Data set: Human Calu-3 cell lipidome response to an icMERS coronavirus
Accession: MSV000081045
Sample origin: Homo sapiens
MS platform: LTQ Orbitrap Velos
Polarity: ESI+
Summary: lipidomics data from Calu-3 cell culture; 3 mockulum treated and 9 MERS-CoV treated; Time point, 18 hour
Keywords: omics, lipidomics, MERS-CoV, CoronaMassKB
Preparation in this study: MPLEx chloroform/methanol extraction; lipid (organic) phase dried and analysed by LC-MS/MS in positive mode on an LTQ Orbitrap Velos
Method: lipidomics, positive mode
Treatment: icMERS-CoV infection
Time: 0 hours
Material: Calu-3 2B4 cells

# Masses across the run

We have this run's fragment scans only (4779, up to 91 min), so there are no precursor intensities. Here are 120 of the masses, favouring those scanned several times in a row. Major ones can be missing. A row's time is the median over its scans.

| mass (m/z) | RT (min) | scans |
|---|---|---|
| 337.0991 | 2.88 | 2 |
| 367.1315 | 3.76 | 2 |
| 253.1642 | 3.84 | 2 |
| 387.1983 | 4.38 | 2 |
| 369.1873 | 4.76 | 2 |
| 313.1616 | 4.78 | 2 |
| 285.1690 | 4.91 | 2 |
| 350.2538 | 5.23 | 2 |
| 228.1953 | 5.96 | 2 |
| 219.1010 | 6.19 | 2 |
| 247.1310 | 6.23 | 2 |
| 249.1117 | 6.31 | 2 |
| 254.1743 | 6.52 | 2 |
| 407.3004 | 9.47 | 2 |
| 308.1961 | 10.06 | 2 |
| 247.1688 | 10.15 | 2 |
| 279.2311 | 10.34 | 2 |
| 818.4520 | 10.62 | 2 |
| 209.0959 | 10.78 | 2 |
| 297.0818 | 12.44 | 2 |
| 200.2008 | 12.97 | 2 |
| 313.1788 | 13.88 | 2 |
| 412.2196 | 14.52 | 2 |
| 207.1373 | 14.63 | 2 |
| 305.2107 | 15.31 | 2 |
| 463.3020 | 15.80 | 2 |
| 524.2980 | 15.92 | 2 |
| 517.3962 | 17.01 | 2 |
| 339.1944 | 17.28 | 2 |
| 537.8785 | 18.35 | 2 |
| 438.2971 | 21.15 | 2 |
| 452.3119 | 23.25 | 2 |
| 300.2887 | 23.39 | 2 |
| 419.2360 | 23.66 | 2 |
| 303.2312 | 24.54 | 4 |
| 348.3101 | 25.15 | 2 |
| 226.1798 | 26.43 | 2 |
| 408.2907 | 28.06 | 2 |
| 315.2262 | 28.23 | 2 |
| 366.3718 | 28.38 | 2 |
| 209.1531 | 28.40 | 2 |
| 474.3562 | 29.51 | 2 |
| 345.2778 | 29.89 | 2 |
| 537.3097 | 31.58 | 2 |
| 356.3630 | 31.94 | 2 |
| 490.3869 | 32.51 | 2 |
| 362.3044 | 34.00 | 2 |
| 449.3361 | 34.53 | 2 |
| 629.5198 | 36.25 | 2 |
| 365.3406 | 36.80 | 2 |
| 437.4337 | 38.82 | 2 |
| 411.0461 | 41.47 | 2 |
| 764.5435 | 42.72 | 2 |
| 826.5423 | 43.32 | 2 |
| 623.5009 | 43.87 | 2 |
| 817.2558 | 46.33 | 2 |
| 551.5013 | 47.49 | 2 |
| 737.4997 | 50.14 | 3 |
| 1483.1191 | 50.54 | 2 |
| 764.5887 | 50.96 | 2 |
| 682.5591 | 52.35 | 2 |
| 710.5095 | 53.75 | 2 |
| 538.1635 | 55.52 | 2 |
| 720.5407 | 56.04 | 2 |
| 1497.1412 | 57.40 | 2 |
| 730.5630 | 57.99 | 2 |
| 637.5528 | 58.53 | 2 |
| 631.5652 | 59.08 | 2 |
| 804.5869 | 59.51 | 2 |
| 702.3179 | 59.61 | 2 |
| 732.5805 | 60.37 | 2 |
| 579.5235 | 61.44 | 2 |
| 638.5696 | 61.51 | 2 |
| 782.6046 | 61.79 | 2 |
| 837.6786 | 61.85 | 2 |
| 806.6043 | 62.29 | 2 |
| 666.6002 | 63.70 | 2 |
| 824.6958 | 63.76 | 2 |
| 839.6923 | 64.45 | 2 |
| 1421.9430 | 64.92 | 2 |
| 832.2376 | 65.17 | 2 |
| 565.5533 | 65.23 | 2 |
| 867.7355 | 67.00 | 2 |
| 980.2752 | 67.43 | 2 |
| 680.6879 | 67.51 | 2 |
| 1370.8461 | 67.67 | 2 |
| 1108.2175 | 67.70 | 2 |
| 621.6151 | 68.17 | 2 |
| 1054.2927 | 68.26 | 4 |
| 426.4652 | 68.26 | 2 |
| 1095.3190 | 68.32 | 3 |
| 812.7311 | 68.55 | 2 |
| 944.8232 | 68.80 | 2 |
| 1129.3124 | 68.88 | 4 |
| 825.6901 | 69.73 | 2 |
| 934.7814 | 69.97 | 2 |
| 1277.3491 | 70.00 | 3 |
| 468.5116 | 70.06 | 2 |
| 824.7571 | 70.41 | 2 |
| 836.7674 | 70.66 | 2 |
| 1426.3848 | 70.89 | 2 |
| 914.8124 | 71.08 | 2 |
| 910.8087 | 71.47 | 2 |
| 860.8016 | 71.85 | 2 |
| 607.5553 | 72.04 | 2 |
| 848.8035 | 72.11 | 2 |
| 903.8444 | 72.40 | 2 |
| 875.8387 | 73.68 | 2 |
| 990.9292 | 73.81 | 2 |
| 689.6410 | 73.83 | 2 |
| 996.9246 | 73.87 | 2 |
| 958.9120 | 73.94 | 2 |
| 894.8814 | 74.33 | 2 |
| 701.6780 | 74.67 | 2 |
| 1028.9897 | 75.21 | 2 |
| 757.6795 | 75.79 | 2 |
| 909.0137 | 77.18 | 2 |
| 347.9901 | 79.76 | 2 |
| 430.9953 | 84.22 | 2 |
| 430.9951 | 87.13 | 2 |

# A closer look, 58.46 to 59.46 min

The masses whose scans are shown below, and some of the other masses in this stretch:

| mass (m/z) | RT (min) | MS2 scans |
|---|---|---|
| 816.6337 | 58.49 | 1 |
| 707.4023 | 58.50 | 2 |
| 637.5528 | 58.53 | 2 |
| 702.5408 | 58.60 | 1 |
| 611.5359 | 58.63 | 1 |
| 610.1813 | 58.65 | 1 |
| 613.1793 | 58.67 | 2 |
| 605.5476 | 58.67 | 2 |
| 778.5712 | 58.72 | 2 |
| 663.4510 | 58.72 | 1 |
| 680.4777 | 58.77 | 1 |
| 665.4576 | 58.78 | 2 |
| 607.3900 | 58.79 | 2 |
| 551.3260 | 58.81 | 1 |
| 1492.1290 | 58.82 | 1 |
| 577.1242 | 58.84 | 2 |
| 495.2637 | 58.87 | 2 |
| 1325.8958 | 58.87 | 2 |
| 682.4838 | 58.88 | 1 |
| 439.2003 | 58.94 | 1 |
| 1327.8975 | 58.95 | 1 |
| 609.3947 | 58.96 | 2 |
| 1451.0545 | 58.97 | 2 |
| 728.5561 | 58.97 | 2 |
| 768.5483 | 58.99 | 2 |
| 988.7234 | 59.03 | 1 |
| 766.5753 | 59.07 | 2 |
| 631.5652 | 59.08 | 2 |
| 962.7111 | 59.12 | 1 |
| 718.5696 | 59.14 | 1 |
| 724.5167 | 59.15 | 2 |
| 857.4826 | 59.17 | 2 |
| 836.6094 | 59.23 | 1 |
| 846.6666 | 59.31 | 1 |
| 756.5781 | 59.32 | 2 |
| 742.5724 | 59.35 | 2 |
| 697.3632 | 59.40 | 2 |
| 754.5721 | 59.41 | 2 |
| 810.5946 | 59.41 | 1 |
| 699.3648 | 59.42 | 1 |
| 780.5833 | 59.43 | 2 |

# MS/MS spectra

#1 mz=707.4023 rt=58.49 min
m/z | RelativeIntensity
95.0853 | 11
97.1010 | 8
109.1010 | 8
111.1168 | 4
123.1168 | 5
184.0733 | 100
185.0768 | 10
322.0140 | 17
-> Fragments with one fitting formula: 109.1010 C8H13+, 97.1010 C7H13+, 95.0853 C7H11+.

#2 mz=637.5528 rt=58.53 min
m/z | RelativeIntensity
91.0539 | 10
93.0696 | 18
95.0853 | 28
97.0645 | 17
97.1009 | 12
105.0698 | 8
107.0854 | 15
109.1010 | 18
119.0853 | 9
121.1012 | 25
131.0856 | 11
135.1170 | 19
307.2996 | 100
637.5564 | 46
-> Ion formula probably C43H73O3+.
Annotated peaks: 91.0539 C7H7+; 93.0696 C7H9+; 95.0853 C7H11+; 97.0645 C6H9O+; 97.1009 C7H13+; 105.0698 C8H9+; 107.0854 C8H11+; 109.1010 C8H13+; 119.0853 C9H11+; 121.1012 C9H13+; 131.0856 C10H11+; 135.1170 C10H15+; 307.2996 C21H39O+; 637.5564 C43H73O3+ precursor

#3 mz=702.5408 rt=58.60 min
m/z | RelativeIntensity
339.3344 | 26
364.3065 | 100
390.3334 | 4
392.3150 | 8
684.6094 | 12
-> Composition C39H77NO7P+; not identified further. A better scan would help confirm this.

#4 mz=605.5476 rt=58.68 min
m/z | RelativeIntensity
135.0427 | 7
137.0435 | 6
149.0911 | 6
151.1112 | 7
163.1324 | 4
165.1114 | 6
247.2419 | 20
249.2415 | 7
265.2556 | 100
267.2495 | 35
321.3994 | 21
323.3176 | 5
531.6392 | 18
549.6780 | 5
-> Ion formula probably C39H73O4+.

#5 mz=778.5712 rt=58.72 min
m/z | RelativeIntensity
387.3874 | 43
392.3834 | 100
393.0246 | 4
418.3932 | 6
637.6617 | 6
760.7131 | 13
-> Composition C45H81NO7P+; not identified further. A better scan would help confirm this. Some main peaks are unassigned, so the spectrum may be mixed.

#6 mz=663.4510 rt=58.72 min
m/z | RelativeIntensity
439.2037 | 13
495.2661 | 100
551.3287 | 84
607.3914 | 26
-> [M+H]+ of C42H63O4P; probably Tris(2,4-di-tert-butylphenyl)phosphate, CC(C)(C)c1ccc(OP(=O)(Oc2ccc(C(C)(C)C)cc2C(C)(C)C)Oc2ccc(C(C)(C)C)cc2C(C)(C)C)c(C(C)(C)C)c1 or a near isomer. Estimated probability 0.75.
Chance of each structure for C42H63O4P [M+H]+: Tris(2,4-di-tert-butylphenyl)phosphate, CC(C)(C)c1ccc(OP(=O)(Oc2ccc(C(C)(C)C)cc2C(C)(C)C)Oc2ccc(C(C)(C)C)cc2C(C)(C)C)c(C(C)(C)C)c1 0.40; tris(3,5-ditert-butylphenyl) phosphate, CC(C)(C)c1cc(OP(=O)(Oc2cc(C(C)(C)C)cc(C(C)(C)C)c2)Oc2cc(C(C)(C)C)cc(C(C)(C)C)c2)cc(C(C)(C)C)c1 0.04; none of these 0.56
Annotated peaks: 439.2037 C26H32O4P+; 495.2661 C30H40O4P+ (C12H24 lost); 551.3287 C34H48O4P+ (C8H16 lost); 607.3914 C38H56O4P+ (C4H8 lost)

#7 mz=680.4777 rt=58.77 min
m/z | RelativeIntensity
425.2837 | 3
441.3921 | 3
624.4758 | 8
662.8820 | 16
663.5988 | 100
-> Ion formula probably C42H67NO4P+. This ion alone may not settle the call. Some main peaks are unassigned, so the spectrum may be mixed.

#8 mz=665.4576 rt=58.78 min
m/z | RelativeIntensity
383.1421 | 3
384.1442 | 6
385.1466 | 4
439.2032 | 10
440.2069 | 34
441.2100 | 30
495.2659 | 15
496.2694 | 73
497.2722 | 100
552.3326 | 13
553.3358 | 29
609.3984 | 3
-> Composition C42H64O4P+; not identified further. The selected precursor is its M+2 isotope peak.

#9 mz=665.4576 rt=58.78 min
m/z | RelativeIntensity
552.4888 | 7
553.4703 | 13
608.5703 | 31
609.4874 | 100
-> Ion formula probably C42H64O4P+. The selected precursor is its M+2 isotope peak.

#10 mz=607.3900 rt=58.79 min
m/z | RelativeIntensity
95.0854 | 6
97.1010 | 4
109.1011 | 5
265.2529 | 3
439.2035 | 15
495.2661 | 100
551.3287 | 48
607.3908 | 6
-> Ion C38H56O4P+, likely [M+H]+ of C38H55O4P; structure open. Estimated probability 0.81.
Chance of each structure for C38H55O4P [M+H]+: CC(C)(C)c1ccc(OP(=O)(Oc2ccc(C(C)(C)C)cc2C(C)(C)C)Oc2ccc(C(C)(C)C)cc2C(C)(C)C)cc1 (in silico) 0.15; (2-tert-butylphenyl) bis(2,4-ditert-butylphenyl) phosphate, CC(C)(C)c1ccc(OP(=O)(Oc2ccccc2C(C)(C)C)Oc2ccc(C(C)(C)C)cc2C(C)(C)C)c(C(C)(C)C)c1 0.06; none of these 0.79
Annotated peaks: 95.0854 C7H11+; 109.1011 C8H13+; 439.2035 C26H32O4P+ (C12H24 lost); 495.2661 C30H40O4P+ (C8H16 lost); 551.3287 C34H48O4P+ (C4H8 lost); 607.3908 C38H56O4P+ precursor

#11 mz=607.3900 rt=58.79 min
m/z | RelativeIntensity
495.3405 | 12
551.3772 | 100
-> Ion formula probably C38H56O4P+. A better scan would help confirm this. Some main peaks are unassigned, so the spectrum may be mixed.

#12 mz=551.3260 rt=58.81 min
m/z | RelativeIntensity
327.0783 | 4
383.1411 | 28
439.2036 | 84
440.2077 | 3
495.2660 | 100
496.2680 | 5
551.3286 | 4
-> [M+H]+ of C34H47O4P; best candidate, uncertain: bis(2,4-ditert-butylphenyl) phenyl phosphate, CC(C)(C)c1ccc(OP(=O)(Oc2ccccc2)Oc2ccc(C(C)(C)C)cc2C(C)(C)C)c(C(C)(C)C)c1. Estimated probability 0.55.
Chance of each structure for C34H47O4P [M+H]+: bis(2,4-ditert-butylphenyl) phenyl phosphate, CC(C)(C)c1ccc(OP(=O)(Oc2ccccc2)Oc2ccc(C(C)(C)C)cc2C(C)(C)C)c(C(C)(C)C)c1 0.55; none of these 0.45
Annotated peaks: 327.0783 C18H16O4P+; 383.1411 C22H24O4P+ (C12H24 lost); 439.2036 C26H32O4P+ (C8H16 lost); 495.2660 C30H40O4P+ (C4H8 lost); 551.3286 C34H48O4P+ precursor

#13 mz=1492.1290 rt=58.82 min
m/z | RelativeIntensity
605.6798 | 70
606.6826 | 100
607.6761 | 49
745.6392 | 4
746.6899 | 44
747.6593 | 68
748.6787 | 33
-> Ion formula probably C82H161N2O16P2+. This ion alone may not settle the call. Some main peaks are unassigned, so the spectrum may be mixed.

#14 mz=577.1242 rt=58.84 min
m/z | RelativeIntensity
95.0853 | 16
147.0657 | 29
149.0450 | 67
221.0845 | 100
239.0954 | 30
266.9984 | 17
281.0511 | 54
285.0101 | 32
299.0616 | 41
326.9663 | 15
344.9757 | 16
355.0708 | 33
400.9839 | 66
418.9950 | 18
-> Fragments with one fitting formula: 95.0853 C7H11+.

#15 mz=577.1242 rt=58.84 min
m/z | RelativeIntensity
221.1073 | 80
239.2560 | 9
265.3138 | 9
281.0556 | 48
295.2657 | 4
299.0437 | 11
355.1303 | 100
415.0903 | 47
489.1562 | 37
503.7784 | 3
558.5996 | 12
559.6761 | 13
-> Reads as siloxane background ion. A better scan would help confirm this. Estimated probability 0.93.

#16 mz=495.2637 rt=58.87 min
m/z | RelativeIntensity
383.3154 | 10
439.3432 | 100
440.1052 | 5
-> Composition C30H40O4P+; not identified further. A better scan would help confirm this. Some main peaks are unassigned, so the spectrum may be mixed.

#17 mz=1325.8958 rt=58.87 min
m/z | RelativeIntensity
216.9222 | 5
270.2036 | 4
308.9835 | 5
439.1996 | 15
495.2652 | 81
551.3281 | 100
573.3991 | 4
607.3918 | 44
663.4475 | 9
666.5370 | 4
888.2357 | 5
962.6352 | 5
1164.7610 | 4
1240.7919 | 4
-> Composition C84H127O8P2+; not identified further. This ion alone may not settle the call. Some main peaks are unassigned, so the spectrum may be mixed.

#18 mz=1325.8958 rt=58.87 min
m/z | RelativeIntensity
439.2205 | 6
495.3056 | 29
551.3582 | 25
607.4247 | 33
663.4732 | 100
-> Ion formula probably C84H127O8P2+. This ion alone may not settle the call. Some main peaks are unassigned, so the spectrum may be mixed.

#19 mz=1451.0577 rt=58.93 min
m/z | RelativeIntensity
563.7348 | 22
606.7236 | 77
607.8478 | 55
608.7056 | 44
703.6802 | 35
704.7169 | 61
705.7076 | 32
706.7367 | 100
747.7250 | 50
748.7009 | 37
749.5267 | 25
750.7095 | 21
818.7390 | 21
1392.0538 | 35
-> Ion formula probably C79H154NO17P2+. A better scan would help confirm this. Some main peaks are unassigned, so the spectrum may be mixed.

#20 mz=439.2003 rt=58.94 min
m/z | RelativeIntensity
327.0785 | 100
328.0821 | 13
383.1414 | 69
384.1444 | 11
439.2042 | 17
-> Ion C26H32O4P+, likely [M+H]+ of C26H31O4P; structure open. Estimated probability 0.78.
Annotated peaks: 327.0785 C18H16O4P+ (C8H16 lost); 383.1414 C22H24O4P+ (C4H8 lost); 439.2042 C26H32O4P+ precursor

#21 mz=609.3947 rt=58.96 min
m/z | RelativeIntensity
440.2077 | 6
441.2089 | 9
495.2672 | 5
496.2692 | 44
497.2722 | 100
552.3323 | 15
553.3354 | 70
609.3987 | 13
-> Ion formula probably C38H56O4P+. The selected precursor is its M+2 isotope peak.

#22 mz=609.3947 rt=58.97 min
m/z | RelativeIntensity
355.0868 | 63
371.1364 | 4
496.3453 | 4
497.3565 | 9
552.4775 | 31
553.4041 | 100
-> Ion formula probably C38H56O4P+. The selected precursor is its M+2 isotope peak.

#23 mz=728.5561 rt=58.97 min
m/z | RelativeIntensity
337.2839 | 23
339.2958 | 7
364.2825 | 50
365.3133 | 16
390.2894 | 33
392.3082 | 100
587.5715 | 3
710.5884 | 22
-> Ion formula probably C41H79NO7P+. A better scan would help confirm this. Estimated probability 0.70.

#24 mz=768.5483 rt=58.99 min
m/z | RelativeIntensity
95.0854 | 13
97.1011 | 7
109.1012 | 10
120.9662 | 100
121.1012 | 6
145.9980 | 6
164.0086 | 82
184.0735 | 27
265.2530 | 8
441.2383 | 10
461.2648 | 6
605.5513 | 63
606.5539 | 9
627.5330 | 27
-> Composition C41H80NNaO8P+; not identified further. Estimated probability 0.97.
Annotated peaks: 95.0854 C7H11+; 97.1011 C7H13+; 109.1012 C8H13+; 121.1012 C9H13+; 145.9980 C2H6NNaO3P+; 164.0086 C2H8NNaO4P+; 265.2530 C18H33O+; 441.2383 C21H39NaO6P+; 605.5513 C39H73O4+ (C2H7NNaO4P lost); 627.5330 C39H72NaO4+ (C2H8NO4P lost)

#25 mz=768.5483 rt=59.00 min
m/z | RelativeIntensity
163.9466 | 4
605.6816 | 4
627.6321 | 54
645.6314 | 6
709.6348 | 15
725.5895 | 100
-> Composition C41H80NNaO8P+; not identified further. A better scan would help confirm this. Some main peaks are unassigned, so the spectrum may be mixed.

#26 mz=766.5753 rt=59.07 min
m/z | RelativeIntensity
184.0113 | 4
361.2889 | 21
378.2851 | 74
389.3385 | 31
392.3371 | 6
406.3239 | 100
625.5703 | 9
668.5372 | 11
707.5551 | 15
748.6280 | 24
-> Ion formula probably C44H81NO7P+. A better scan would help confirm this.

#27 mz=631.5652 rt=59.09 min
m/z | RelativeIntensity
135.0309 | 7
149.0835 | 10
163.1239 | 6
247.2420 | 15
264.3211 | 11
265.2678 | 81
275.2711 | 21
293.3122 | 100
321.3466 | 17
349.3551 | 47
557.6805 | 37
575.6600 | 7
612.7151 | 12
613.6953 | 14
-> Composition C41H75O4+; not identified further. A better scan would help confirm this.

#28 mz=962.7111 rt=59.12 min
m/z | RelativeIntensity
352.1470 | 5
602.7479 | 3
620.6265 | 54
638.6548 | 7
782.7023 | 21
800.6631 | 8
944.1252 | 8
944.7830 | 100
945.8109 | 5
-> Ion formula probably C52H100NO14+. A better scan would help confirm this. Some main peaks are unassigned, so the spectrum may be mixed.

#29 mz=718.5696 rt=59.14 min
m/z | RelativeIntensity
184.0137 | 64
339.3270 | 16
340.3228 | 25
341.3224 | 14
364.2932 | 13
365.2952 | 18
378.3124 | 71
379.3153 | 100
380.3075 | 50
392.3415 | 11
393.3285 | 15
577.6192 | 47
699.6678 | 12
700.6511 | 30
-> Ion formula probably C40H81NO7P+. A better scan would help confirm this. Estimated probability 0.77.
Annotated peaks: 339.3270 C22H43O2+; 340.3228 C21H42NO2+; 378.3124 C20H45NO3P+

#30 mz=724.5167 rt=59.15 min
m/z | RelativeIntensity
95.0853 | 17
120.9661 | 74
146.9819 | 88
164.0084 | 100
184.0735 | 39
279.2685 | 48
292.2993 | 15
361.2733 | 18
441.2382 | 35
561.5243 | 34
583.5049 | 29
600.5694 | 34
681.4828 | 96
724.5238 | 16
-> Fragments with one fitting formula: 95.0853 C7H11+.

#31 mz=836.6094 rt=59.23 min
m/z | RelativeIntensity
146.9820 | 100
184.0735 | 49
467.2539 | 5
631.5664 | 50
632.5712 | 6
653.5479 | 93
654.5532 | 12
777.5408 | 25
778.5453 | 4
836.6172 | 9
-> Ion C46H88NNaO8P+, likely [M+Na]+ of C46H88NO8P; structure open. A better scan would help confirm this. Estimated probability 0.79.
Annotated peaks: 146.9820 C2H5NaO4P+; 467.2539 C23H41NaO6P+; 777.5408 C43H79NaO8P+ (C3H9N lost); 836.6172 C46H88NNaO8P+ precursor

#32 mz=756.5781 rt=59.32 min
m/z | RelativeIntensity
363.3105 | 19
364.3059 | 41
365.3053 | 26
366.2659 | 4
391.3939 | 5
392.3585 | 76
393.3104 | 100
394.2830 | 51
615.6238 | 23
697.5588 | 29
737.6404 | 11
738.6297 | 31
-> Ion formula probably C43H81NO7P+. The selected precursor is its M+2 isotope peak.

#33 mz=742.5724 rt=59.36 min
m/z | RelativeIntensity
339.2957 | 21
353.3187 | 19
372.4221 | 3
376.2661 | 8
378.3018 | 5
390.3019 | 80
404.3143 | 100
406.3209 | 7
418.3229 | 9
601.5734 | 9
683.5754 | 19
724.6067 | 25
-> Ion formula probably C42H81NO7P+. Estimated probability 0.71.
Annotated peaks: 353.3187 C26H41+; 378.3018 C23H40NO3+; 390.3019 C24H40NO3+; 404.3143 C25H42NO3+; 683.5754 C41H80O5P+ (CHNO2 lost)

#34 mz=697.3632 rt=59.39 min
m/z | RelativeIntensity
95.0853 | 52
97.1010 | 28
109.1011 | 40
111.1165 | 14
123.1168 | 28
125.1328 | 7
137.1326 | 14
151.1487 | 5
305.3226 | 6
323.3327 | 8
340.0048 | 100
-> Fragments with one fitting formula: 137.1326 C10H17+, 125.1328 C9H17+, 123.1168 C9H15+, 111.1165 C8H15+, 109.1011 C8H13+, 97.1010 C7H13+, 95.0853 C7H11+.

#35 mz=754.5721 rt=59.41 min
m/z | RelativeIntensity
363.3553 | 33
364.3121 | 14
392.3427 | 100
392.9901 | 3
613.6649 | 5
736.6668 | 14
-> Composition C43H81NO7P+; not identified further. Estimated probability 0.98. Class: Glycerophospholipids. A better scan would help confirm this.

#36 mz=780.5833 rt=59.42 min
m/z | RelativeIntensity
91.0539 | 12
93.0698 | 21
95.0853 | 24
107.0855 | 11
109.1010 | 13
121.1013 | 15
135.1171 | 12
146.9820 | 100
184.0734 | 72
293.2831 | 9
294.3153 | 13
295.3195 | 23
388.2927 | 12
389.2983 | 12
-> Fragments with one fitting formula: 135.1171 C10H15+, 121.1013 C9H13+, 109.1010 C8H13+, 107.0855 C8H11+, 95.0853 C7H11+, 93.0698 C7H9+, 91.0539 C7H7+.

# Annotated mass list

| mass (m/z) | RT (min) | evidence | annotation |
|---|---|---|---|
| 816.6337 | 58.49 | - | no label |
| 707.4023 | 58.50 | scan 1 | no label |
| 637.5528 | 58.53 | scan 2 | tentatively C43H73O3+ |
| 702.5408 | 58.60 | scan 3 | probably C39H77NO7P+ |
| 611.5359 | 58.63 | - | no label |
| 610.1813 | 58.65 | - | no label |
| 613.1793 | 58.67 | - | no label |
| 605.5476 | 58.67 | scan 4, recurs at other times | tentatively C39H73O4+ (perhaps background, or a peak's tail) |
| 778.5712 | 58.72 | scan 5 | probably C45H81NO7P+ (the spectrum may be mixed) |
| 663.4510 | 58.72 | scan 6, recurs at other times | likely Tris(2,4-di-tert-butylphenyl)phosphate or an isomer, C42H63O4P [M+H]+, usually a lab contaminant (perhaps background, or a peak's tail) |
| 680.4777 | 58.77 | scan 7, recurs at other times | tentatively C42H67NO4P+ (the spectrum may be mixed) (perhaps background, or a peak's tail) |
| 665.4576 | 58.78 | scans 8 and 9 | perhaps an isotope peak of C42H64O4P+ |
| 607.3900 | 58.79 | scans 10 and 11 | probably C38H55O4P [M+H]+ |
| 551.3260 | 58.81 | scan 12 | tentatively bis(2,4-ditert-butylphenyl) phenyl phosphate, C34H47O4P [M+H]+, usually a lab contaminant |
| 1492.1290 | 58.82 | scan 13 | tentatively C82H161N2O16P2+ (the spectrum may be mixed) |
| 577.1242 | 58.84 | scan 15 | probably a siloxane background ion |
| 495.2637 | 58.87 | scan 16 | probably C30H40O4P+ (the spectrum may be mixed) |
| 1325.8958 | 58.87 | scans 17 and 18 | probably C84H127O8P2+ (the spectrum may be mixed) |
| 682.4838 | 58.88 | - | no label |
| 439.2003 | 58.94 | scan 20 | probably C26H31O4P [M+H]+ |
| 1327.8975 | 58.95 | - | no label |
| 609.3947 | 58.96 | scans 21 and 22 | perhaps an isotope peak of C38H56O4P+ |
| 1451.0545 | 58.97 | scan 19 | tentatively C79H154NO17P2+ (the spectrum may be mixed) |
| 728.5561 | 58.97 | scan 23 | tentatively C41H79NO7P+ |
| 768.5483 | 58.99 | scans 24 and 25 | C41H80NNaO8P+ |
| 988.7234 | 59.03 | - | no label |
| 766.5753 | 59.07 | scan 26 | tentatively C44H81NO7P+ |
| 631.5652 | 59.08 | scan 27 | probably C41H75O4+ |
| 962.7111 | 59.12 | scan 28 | tentatively C52H100NO14+ (the spectrum may be mixed) |
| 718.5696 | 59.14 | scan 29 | tentatively C40H81NO7P+ |
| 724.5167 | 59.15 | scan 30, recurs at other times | no label (perhaps background, or a peak's tail) |
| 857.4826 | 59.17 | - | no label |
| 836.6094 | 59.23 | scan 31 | probably C46H88NO8P [M+Na]+ |
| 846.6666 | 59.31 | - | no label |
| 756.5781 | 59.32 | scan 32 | perhaps an isotope peak of C43H81NO7P+ |
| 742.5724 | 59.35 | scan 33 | tentatively C42H81NO7P+ |
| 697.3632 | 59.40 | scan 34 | no label |
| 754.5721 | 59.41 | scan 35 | probably C43H81NO7P+ |
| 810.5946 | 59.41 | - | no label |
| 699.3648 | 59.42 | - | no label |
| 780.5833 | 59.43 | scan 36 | no label |